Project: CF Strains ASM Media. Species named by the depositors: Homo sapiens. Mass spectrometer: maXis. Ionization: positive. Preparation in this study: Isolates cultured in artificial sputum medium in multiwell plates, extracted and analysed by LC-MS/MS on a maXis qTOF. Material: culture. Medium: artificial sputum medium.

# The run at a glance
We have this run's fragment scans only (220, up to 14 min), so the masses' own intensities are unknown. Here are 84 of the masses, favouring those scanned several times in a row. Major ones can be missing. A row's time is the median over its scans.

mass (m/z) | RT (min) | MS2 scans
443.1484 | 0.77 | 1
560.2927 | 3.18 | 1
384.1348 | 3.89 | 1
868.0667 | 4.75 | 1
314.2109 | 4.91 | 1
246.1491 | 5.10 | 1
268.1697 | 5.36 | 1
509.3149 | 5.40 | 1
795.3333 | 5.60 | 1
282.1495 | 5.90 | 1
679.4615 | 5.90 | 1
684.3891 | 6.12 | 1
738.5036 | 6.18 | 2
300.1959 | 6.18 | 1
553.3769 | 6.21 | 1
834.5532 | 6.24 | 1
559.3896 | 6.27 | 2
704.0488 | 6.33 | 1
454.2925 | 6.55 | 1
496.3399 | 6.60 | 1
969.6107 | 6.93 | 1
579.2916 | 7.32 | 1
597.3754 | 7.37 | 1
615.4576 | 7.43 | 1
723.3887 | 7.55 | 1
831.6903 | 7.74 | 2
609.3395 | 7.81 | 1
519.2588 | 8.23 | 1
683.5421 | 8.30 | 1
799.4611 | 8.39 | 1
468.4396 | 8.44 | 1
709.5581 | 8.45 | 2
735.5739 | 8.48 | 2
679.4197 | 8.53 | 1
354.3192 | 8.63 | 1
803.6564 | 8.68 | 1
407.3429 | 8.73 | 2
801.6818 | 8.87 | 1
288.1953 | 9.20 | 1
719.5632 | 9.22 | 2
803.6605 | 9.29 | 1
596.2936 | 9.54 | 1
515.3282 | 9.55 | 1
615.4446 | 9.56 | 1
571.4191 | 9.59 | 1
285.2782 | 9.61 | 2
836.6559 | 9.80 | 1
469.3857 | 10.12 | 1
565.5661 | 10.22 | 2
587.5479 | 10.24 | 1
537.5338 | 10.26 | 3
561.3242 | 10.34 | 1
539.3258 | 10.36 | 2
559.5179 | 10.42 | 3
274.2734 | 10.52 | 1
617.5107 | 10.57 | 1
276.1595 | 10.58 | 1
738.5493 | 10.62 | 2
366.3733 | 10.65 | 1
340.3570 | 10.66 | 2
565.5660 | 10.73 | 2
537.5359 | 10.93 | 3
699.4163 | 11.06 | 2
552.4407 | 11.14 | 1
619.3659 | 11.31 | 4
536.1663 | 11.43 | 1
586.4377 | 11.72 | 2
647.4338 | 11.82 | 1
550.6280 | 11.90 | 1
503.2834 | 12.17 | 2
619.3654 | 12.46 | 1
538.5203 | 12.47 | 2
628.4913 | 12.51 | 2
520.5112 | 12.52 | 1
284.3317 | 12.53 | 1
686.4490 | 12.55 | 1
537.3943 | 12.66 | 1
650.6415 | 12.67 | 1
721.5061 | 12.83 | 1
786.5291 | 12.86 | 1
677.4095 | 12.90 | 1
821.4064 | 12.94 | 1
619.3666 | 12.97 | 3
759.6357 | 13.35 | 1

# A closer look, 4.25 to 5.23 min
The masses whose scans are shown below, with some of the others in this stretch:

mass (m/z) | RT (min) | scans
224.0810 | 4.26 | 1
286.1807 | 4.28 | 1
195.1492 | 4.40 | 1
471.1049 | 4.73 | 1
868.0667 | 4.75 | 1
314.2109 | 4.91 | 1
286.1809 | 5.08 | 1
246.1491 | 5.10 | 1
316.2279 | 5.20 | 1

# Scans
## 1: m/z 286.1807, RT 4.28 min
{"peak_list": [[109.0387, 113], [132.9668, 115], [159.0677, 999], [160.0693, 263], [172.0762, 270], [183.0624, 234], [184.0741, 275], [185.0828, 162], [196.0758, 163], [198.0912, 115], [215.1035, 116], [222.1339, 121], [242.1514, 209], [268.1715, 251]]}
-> Likely formula C18H23NO2 ([M+H]+, ion C18H24NO2+).

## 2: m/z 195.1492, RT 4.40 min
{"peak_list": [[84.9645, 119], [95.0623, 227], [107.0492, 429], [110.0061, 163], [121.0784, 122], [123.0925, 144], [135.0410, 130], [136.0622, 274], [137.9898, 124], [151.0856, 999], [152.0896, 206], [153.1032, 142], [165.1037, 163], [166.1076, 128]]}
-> Best ion formula, uncertain: C11H19N2O+.

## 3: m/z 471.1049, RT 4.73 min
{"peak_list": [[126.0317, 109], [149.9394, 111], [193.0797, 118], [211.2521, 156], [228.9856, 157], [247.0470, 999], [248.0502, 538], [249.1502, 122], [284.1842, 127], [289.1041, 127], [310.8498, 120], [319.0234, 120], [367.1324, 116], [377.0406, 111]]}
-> Best ion formula, uncertain: C26H16N4NaO4+. This scan alone may not settle the call. Confidence 0.87.
Peaks: 126.0317 = C7H5NNa+

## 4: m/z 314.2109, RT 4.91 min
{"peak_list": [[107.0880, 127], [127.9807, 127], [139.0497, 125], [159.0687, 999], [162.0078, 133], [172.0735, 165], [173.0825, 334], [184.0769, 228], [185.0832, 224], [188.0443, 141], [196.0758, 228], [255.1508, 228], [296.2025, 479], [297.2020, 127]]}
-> Likely formula C20H27NO2 ([M+H]+, ion C20H28NO2+). Confidence 0.81. Class: Quinolines and derivatives.
Peaks: 184.0769 = C12H10NO+; 296.2025 = C20H26NO+ loss of H2O

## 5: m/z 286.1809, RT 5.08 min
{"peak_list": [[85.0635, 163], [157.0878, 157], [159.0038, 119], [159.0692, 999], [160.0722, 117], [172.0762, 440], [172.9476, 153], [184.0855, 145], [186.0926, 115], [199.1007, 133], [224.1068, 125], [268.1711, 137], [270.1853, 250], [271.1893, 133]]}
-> Likely formula C18H23NO2 ([M+H]+, ion C18H24NO2+). Confidence 0.79. Class: Quinolines and derivatives.
Peaks: 85.0635 = C5H9O+; 172.0762 = C11H10NO+; 186.0926 = C12H12NO+; 224.1068 = C15H14NO+; 268.1711 = C18H22NO+ loss of H2O

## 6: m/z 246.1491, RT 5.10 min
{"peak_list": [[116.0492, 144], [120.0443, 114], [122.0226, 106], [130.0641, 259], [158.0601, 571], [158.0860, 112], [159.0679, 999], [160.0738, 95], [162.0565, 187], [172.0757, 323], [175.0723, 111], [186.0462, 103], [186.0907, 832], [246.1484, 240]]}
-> Likely formula C15H19NO2 ([M+H]+, ion C15H20NO2+). Confidence 0.80. Class: Quinolines and derivatives.
Chance of each structure for C15H19NO2 [M+H]+: 2-(4-ethoxybutyl)-1H-quinolin-4-one, CCOCCCCc1cc(=O)c2ccccc2[nH]1 0.19; CCCC(O)Cc1[nH]c2ccccc2c(=O)c1C (in silico) 0.03; something else 0.78
Peaks: 116.0492 = C8H6N+; 120.0443 = C7H6NO+; 122.0226 = C6H4NO2+; 130.0641 = C9H8N+; 158.0601 = C10H8NO+ loss of C5H12O; 172.0757 = C11H10NO+ loss of C4H10O; 186.0907 = C12H12NO+ loss of C3H8O; 246.1484 = precursor

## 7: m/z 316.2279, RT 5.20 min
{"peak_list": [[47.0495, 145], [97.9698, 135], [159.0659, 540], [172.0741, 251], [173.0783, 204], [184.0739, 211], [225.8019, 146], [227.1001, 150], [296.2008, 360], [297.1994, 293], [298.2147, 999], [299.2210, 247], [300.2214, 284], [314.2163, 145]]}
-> The ion is C20H30NO2+. Some main peaks are unassigned, so the spectrum may be mixed.

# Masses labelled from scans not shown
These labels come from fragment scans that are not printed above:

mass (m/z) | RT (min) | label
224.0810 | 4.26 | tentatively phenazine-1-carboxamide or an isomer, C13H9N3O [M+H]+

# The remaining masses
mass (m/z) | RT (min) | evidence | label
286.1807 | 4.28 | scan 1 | probably C18H23NO2 [M+H]+
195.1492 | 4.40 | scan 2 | tentatively C11H19N2O+
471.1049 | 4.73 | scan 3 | tentatively C26H16N4NaO4+
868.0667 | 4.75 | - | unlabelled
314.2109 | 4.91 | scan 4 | probably C20H27NO2 [M+H]+
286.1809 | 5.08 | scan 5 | probably C18H23NO2 [M+H]+
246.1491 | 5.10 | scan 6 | probably C15H19NO2 [M+H]+
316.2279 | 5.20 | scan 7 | probably C20H30NO2+ (the spectrum may be mixed)